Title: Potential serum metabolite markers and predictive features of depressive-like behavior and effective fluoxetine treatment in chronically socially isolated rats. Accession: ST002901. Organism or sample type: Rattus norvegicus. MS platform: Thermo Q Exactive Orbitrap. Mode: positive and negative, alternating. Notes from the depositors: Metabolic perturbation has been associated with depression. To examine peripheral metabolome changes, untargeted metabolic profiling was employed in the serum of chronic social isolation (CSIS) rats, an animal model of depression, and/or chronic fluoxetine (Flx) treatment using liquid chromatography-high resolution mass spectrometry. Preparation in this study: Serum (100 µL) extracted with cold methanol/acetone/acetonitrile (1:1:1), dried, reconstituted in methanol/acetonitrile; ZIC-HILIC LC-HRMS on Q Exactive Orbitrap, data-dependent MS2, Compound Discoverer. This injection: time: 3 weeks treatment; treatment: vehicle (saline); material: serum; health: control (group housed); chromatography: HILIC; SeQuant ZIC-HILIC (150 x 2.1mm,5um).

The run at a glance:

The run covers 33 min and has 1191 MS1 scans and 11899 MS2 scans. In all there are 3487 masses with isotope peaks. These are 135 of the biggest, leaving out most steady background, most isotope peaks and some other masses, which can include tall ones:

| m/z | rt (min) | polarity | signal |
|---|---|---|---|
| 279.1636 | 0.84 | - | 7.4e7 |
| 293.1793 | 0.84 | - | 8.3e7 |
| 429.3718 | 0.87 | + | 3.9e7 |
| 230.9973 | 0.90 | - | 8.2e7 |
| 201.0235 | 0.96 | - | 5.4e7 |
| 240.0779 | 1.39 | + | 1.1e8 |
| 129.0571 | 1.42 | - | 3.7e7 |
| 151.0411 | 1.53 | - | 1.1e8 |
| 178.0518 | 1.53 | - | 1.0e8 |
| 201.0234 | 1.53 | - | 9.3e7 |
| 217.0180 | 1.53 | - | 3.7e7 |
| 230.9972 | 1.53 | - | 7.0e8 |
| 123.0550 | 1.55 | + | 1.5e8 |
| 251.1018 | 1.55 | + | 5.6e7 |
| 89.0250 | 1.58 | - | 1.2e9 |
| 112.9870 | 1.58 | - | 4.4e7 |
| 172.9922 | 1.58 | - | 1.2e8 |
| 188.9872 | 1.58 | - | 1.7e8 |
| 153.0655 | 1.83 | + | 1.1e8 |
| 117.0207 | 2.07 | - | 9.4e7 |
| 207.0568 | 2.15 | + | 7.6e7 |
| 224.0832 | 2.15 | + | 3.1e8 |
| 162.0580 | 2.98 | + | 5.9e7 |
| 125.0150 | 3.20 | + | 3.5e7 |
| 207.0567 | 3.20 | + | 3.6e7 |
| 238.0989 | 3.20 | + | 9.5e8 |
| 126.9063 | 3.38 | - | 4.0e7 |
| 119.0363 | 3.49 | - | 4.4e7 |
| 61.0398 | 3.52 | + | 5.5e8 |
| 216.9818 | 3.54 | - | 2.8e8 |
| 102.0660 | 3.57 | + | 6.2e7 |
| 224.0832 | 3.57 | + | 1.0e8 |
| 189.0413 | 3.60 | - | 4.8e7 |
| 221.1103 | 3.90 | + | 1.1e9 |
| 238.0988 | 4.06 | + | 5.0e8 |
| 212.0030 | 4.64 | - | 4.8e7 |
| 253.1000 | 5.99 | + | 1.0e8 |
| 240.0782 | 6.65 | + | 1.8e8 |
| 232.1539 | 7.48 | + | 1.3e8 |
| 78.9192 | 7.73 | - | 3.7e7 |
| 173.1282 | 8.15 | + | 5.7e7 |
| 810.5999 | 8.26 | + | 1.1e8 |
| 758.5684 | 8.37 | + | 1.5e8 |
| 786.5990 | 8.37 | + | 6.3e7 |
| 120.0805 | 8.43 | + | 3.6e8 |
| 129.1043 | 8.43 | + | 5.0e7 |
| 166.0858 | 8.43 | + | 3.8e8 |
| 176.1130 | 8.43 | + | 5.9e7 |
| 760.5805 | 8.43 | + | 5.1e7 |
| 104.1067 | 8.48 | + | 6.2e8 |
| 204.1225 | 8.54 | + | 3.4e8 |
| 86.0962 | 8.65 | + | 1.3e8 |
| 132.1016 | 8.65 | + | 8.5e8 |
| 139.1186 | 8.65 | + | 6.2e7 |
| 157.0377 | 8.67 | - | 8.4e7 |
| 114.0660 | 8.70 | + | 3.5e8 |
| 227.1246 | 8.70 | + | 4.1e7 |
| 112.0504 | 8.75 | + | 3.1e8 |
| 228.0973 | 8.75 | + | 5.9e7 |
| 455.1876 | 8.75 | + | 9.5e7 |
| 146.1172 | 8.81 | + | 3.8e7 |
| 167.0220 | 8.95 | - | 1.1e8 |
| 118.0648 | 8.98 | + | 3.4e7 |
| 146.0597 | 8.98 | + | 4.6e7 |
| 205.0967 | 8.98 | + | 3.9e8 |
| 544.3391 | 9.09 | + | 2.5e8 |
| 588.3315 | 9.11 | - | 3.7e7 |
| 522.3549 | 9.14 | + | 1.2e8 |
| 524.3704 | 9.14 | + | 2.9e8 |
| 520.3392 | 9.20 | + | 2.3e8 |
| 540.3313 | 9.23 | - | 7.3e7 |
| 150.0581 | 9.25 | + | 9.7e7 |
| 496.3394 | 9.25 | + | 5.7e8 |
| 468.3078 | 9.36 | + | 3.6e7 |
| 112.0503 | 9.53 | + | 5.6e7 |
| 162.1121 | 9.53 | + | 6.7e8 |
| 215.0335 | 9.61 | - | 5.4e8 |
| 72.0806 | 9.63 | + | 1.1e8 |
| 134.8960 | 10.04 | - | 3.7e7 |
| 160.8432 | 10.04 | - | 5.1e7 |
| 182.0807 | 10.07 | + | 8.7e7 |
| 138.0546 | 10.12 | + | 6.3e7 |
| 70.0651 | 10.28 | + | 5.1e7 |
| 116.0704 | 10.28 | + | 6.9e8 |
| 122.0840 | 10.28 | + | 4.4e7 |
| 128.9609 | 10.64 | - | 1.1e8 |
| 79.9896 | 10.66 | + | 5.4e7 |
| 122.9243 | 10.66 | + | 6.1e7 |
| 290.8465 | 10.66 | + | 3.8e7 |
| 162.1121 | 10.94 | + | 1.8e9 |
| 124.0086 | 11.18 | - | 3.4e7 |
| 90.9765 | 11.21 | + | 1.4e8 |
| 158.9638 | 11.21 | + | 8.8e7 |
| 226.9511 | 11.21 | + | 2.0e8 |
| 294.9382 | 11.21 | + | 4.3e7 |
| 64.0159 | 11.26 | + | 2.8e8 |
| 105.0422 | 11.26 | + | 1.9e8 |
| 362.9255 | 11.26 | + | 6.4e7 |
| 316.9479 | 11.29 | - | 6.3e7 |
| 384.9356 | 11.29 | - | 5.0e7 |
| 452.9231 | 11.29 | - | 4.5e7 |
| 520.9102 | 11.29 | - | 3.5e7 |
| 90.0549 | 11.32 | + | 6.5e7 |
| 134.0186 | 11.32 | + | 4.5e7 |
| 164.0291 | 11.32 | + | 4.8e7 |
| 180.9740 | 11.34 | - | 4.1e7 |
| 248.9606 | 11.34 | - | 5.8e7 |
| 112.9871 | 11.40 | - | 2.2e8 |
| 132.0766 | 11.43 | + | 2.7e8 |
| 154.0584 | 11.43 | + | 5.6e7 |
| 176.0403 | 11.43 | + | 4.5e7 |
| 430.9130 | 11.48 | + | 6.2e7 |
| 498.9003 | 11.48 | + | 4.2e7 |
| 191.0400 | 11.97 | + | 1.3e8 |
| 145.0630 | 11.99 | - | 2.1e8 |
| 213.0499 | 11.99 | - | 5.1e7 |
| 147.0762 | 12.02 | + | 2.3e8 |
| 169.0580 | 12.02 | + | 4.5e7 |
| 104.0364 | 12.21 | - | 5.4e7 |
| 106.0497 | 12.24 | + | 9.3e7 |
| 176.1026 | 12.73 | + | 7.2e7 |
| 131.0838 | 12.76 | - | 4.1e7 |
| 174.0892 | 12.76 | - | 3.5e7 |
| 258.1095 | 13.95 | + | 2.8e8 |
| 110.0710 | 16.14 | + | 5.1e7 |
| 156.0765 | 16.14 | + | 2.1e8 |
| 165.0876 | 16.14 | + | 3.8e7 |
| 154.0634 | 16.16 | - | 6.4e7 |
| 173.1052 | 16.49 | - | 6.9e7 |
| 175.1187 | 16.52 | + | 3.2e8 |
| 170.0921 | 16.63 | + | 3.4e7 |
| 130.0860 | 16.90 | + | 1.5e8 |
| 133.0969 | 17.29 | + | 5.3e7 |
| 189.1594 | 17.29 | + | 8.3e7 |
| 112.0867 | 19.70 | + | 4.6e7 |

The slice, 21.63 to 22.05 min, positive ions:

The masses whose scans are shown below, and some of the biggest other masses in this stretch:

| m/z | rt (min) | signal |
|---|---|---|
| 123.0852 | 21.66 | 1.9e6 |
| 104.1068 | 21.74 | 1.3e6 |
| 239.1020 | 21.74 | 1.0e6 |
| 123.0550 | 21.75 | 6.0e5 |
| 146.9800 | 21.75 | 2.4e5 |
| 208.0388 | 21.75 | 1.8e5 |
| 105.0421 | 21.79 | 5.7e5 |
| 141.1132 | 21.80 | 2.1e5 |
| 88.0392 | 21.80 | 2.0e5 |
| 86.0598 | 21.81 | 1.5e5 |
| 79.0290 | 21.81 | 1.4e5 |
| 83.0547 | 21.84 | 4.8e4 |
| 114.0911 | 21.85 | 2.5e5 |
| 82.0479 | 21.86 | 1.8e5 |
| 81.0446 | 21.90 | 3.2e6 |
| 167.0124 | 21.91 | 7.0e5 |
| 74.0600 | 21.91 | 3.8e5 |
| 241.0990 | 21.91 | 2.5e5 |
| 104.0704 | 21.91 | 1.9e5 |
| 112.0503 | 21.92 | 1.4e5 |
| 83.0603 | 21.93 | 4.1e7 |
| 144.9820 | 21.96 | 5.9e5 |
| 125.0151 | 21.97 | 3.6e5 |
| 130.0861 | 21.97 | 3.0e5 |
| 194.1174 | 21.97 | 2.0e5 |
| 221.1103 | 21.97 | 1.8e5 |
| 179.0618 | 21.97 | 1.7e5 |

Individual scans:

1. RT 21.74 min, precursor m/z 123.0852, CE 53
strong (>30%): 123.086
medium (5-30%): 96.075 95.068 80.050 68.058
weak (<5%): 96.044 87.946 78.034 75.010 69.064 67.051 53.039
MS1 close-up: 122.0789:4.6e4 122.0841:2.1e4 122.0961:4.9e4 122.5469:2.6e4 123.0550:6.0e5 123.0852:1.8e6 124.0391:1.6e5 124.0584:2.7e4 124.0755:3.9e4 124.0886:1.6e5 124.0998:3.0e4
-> Precursor loses HCN to 96.075. No formula scored well. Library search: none.

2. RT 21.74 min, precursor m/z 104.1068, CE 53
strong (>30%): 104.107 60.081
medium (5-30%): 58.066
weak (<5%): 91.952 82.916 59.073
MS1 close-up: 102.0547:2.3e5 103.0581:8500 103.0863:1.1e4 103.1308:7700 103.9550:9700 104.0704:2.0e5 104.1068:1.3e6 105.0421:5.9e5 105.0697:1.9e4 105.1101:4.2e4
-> [M]+ of C5H14NO; best candidate, uncertain: Choline, C[N+](C)(C)CCO. (p = 0.67). Class: Organonitrogen compounds.
Fragment ions:
  104.107 C5H14NO+ precursor
  60.081 C3H10N+
  58.066 C3H8N+
Structure candidates for C5H14NO [M]+, most likely first:
  Choline, C[N+](C)(C)CCO, p=67%
  none of these, p=33%

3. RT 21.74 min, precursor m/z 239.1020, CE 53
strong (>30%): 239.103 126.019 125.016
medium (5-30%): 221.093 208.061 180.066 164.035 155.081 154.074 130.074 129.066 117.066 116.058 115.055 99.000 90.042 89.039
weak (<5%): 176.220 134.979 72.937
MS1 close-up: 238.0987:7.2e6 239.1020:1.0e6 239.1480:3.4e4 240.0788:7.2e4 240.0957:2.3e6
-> Ion formula C13H17ClNO+; adduct and structure open. What was isolated is the M+1 isotope of that ion.

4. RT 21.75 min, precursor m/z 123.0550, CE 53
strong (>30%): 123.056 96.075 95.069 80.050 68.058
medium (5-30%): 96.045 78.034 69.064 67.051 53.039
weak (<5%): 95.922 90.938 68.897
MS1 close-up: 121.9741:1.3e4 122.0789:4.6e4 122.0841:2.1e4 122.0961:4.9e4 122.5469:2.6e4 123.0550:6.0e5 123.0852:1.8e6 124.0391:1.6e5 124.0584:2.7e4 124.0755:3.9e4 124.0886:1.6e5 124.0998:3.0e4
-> Best structure, with high confidence: Nicotinamide, NC(=O)c1cccnc1 (C6H6N2O, [M+H]+). The spectrum may be mixed.

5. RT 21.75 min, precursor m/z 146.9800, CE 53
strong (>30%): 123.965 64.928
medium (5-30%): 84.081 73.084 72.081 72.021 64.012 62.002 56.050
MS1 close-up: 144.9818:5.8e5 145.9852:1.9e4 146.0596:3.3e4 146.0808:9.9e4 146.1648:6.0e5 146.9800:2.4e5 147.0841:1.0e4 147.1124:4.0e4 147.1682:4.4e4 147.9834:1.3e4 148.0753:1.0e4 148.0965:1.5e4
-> Likely inorganic or metal-containing ion. (p = 0.80)

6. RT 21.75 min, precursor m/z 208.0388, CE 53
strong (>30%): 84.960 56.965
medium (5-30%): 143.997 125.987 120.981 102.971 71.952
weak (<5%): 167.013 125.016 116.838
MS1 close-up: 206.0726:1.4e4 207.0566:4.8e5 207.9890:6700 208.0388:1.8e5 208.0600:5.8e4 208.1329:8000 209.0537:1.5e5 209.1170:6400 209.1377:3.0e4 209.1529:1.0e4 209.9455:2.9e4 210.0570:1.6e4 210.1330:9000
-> Likely inorganic or metal-containing ion. (p = 0.80)

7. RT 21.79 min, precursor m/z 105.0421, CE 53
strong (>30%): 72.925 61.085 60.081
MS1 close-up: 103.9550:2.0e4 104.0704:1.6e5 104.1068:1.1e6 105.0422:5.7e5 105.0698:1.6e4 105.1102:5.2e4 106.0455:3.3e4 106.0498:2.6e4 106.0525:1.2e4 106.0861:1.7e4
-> Ion formula C4H6N2Na+; adduct and structure open. This ion alone may not settle the call.

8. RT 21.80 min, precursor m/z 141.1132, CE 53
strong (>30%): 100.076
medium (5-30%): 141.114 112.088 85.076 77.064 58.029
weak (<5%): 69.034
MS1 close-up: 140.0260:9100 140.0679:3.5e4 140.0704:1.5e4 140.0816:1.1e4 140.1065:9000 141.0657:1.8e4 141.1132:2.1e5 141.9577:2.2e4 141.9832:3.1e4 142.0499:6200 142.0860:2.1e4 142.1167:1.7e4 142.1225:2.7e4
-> Ion formula C6H13N4+; adduct and structure open. Much of the strong signal is not assigned to this ion.

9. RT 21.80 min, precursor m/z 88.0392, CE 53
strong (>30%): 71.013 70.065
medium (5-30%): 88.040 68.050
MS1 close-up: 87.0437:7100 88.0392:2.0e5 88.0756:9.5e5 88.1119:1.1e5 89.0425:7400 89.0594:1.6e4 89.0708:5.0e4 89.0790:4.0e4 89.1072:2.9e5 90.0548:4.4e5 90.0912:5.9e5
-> Ion formula C3H6NO2+; adduct and structure open. The spectrum may be mixed.

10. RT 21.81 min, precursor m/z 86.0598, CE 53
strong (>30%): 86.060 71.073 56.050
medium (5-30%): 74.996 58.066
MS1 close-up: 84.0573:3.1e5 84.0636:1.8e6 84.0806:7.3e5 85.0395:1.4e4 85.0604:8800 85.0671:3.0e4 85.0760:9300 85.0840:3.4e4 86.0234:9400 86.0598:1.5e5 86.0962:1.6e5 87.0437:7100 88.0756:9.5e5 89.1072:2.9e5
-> Likely formula C4H7NO ([M+H]+, ion C4H8NO+). The spectrum may be mixed.

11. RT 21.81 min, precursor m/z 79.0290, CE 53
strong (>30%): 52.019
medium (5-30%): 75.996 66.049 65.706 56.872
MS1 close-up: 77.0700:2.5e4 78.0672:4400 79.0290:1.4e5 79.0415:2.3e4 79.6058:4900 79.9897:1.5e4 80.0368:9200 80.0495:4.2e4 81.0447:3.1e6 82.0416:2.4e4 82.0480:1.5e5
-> Likely formula C4H2N2 ([M+H]+, ion C4H3N2+). (p = 0.88).
Fragment ions:
  52.019 C3H2N+
Structure candidates for C4H2N2 [M+H]+, most likely first:
  fumaronitrile, N#CC=CC#N, p=12%
  none of these, p=88%

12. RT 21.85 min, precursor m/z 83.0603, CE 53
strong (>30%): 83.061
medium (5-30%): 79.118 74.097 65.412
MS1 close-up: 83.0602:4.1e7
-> Ion formula C4H7N2+; adduct and structure open. A better scan would help confirm this.

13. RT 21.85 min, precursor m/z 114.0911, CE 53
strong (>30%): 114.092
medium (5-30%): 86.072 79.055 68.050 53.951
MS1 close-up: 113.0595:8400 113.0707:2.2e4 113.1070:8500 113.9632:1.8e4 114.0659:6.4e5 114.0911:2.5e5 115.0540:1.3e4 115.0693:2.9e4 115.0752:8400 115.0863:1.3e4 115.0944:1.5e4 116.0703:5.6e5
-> Ion formula C6H12NO+; adduct and structure open. The spectrum may be mixed.

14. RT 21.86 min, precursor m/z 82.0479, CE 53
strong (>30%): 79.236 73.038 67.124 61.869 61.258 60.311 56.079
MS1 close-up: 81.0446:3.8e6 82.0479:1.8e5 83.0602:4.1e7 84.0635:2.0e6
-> Ion formula C4H5N2+; adduct and structure open. What was isolated is the M+1 isotope of that ion.

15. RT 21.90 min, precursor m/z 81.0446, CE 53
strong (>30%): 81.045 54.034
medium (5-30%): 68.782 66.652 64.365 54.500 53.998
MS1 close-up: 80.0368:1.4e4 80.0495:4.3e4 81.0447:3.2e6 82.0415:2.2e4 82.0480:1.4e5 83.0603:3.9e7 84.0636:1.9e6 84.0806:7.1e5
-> Likely formula C4H4N2 ([M+H]+, ion C4H5N2+). (p = 0.88).
Fragment ions:
  81.045 C4H5N2+ precursor
  54.034 C3H4N+
Structure candidates for C4H4N2 [M+H]+, most likely first:
  Pyrimidine, c1cncnc1, p=29%
  Pyridazine, c1ccnnc1, p=7%
  Pyrazine, c1cnccn1, p=7%
  none of these, p=57%

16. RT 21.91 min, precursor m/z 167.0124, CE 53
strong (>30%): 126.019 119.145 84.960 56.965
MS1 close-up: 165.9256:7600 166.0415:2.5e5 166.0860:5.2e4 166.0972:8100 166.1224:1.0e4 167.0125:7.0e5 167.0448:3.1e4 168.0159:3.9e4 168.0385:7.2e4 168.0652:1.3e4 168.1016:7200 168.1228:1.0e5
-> Likely inorganic or metal-containing ion. A better scan would help confirm this. (p = 0.78)

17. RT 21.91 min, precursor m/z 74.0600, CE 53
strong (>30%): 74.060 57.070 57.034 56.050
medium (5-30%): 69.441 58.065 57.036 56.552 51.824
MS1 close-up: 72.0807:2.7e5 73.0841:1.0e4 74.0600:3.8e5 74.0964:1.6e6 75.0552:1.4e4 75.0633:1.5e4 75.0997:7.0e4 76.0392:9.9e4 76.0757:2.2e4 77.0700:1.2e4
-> Likely formula C3H7NO ([M+H]+, ion C3H8NO+). (p = 0.88) The spectrum may be mixed.
Fragment ions:
  74.060 C3H8NO+ precursor
  57.034 C3H5O+
  56.050 C3H6N+
Structure candidates for C3H7NO [M+H]+, most likely first:
  Aminoacetone, CC(=O)CN, p=51%
  none of these, p=49%

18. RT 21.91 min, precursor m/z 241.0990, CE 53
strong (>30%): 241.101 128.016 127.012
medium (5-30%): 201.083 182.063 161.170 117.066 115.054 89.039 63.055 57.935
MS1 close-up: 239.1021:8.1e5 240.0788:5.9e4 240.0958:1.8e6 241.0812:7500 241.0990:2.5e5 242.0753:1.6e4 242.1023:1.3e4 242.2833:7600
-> No formula scored well. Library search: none.

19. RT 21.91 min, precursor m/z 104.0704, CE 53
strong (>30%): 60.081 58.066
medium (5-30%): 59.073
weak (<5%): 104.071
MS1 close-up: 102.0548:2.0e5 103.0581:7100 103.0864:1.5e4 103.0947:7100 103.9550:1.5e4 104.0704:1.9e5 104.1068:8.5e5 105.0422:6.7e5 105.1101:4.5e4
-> Likely formula C4H9NO2 ([M+H]+, ion C4H10NO2+). (p = 0.74) The spectrum may be mixed.
Fragment ions:
  104.071 C4H10NO2+ precursor
  60.081 C3H10N+
  58.066 C3H8N+

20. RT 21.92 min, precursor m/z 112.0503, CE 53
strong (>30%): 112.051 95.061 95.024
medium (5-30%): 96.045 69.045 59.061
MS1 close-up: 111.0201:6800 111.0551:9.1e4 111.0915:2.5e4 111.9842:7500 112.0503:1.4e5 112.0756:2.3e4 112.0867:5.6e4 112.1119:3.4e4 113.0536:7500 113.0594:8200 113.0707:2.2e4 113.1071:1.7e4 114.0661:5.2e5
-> [M+H]+ of C4H5N3O; a weak lead is Cytosine, N=c1ccnc(O)[nH]1 or something close to it.

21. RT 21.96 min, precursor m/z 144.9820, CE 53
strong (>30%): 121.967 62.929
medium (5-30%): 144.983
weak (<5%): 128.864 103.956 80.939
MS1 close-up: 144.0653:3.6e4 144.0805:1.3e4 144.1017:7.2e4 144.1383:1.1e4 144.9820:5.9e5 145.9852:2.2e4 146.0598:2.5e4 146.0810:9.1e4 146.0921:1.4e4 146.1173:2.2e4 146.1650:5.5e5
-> Likely inorganic or metal-containing ion. (p = 0.80)

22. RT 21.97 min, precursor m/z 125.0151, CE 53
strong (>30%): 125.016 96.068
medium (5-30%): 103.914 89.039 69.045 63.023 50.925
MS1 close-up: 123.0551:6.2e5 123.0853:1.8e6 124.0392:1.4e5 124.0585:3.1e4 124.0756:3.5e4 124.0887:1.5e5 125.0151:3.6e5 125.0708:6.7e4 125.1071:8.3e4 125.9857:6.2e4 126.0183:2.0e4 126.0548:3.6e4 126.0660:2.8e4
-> Ion formula C7H6Cl+; adduct and structure open. A better scan would help confirm this.

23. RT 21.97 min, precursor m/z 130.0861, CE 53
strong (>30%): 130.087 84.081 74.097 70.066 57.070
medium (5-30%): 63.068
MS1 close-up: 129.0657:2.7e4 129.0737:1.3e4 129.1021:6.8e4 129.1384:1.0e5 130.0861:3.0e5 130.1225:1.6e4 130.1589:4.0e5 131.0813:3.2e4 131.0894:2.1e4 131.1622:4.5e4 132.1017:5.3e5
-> Likely formula C6H11NO2 ([M+H]+, ion C6H12NO2+). (p = 0.71) The spectrum may be mixed.
Fragment ions:
  130.087 C6H12NO2+ precursor
  84.081 C5H10N+
  74.097 C4H12N+
  70.066 C4H8N+
  57.070 C4H9+
Structure candidates for C6H11NO2 [M+H]+, most likely first:
  Pipecolic acid, O=C(O)C1CCCCN1, p=34%
  none of these, p=66%

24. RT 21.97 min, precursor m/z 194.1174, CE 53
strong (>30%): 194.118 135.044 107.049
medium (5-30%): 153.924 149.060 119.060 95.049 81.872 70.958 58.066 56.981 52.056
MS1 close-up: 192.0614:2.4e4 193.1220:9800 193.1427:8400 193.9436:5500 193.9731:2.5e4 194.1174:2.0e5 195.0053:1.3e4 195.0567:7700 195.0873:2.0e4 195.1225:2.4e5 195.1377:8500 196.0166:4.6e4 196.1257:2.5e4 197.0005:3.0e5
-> Precursor loses C2H7N to 149.060, C3H9N to 135.044. No formula scored well. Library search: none.

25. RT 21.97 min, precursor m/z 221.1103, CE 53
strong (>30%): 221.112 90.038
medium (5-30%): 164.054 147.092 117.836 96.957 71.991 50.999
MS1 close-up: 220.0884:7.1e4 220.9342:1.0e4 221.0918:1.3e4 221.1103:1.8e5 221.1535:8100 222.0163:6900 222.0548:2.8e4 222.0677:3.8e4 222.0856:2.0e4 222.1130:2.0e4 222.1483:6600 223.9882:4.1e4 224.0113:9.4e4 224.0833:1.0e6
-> Likely Xylazine, Cc1cccc(C)c1NC1=NCCCS1 or a close isomer (C12H16N2S, [M+H]+). (p = 0.81). Class: Benzene and substituted derivatives.
Fragment ions:
  221.112 C12H17N2S+ precursor
  164.054 C9H10NS+
  147.092 C9H11N2+
  90.038 C3H8NS+
  71.991 C2H2NS+
Structure candidates for C12H16N2S [M+H]+, most likely first:
  Xylazine, Cc1cccc(C)c1NC1=NCCCS1, p=37%
  N-(2-ethylphenyl)-5,6-dihydro-4H-1,3-thiazin-2-amine, CCc1ccccc1NC1=NCCCS1, p=3%
  none of these, p=60%

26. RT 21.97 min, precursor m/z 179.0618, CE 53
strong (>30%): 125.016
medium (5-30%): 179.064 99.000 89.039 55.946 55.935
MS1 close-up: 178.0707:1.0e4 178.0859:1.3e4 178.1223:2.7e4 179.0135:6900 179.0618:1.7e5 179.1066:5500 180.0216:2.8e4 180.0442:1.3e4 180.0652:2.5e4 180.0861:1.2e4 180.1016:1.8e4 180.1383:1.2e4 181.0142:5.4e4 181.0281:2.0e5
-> Best ion formula, uncertain: C11H12Cl+. (p = 0.69).
Fragment ions:
  179.064 C11H12Cl+ precursor
  125.016 C7H6Cl+
  99.000 C5H4Cl+
  89.039 C7H5+
Structure candidates for C11H13ClO [M+H-H2O]+, most likely first:
  1-(4-chlorophenyl)cyclopentan-1-ol, OC1(c2ccc(Cl)cc2)CCCC1, p=13%
  1-(2-chlorophenyl)cyclopentan-1-ol, OC1(c2ccccc2Cl)CCCC1, p=6%
  none of these, p=81%

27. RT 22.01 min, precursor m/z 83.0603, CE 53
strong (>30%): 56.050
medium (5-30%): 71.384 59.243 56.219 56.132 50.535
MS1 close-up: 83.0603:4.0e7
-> Ion formula C4H7N2+; adduct and structure open. A better scan would help confirm this. Much of the strong signal is not assigned to this ion.

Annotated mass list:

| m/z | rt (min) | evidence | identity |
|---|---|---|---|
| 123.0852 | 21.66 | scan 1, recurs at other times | unassigned (perhaps background, or a peak's tail) |
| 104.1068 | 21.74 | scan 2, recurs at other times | tentatively Choline, C5H14NO [M]+ (perhaps background, or a peak's tail) |
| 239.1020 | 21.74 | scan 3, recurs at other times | perhaps an isotope peak of C13H17ClNO+ (perhaps background, or a peak's tail) |
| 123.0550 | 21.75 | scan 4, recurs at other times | likely Nicotinamide, C6H6N2O [M+H]+ (the spectrum may be mixed) (perhaps background, or a peak's tail) |
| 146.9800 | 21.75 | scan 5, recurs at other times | probably an inorganic or metal-containing ion (perhaps background, or a peak's tail) |
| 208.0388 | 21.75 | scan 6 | probably an inorganic or metal-containing ion |
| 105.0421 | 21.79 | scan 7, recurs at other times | probably C4H6N2Na+ (perhaps background, or a peak's tail) |
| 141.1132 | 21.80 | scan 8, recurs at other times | probably C6H13N4+ (the spectrum may be mixed) (perhaps background, or a peak's tail) |
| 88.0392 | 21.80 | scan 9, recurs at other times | probably C3H6NO2+ (the spectrum may be mixed) (perhaps background, or a peak's tail) |
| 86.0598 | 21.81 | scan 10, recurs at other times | probably C4H7NO [M+H]+ (the spectrum may be mixed) (perhaps background, or a peak's tail) |
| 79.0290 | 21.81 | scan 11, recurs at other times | probably C4H2N2 [M+H]+ (perhaps background, or a peak's tail) |
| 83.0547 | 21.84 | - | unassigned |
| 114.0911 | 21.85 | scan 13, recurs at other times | probably C6H12NO+ (the spectrum may be mixed) (perhaps background, or a peak's tail) |
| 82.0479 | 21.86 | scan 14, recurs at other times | perhaps an isotope peak of C4H5N2+ (perhaps background, or a peak's tail) |
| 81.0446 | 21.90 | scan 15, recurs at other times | probably C4H4N2 [M+H]+ (perhaps background, or a peak's tail) |
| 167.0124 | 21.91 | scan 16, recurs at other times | probably an inorganic or metal-containing ion (perhaps background, or a peak's tail) |
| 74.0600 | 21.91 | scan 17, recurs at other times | probably C3H7NO [M+H]+ (the spectrum may be mixed) (perhaps background, or a peak's tail) |
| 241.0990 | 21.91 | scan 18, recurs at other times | unassigned (perhaps background, or a peak's tail) |
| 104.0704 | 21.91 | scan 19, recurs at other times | probably C4H9NO2 [M+H]+ (the spectrum may be mixed) (perhaps background, or a peak's tail) |
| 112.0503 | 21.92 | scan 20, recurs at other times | tentatively Cytosine or an isomer, C4H5N3O [M+H]+ (perhaps background, or a peak's tail) |
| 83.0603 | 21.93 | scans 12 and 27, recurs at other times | probably C4H7N2+ (perhaps background, or a peak's tail) |
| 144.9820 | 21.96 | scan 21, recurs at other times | probably an inorganic or metal-containing ion (perhaps background, or a peak's tail) |
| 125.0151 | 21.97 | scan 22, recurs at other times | probably C7H6Cl+ (perhaps background, or a peak's tail) |
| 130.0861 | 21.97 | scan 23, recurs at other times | probably C6H11NO2 [M+H]+ (the spectrum may be mixed) (perhaps background, or a peak's tail) |
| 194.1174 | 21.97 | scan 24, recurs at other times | unassigned (perhaps background, or a peak's tail) |
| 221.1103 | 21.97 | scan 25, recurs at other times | likely Xylazine or an isomer, C12H16N2S [M+H]+ (perhaps background, or a peak's tail) |
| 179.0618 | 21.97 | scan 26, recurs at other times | tentatively C11H12Cl+ (perhaps background, or a peak's tail) |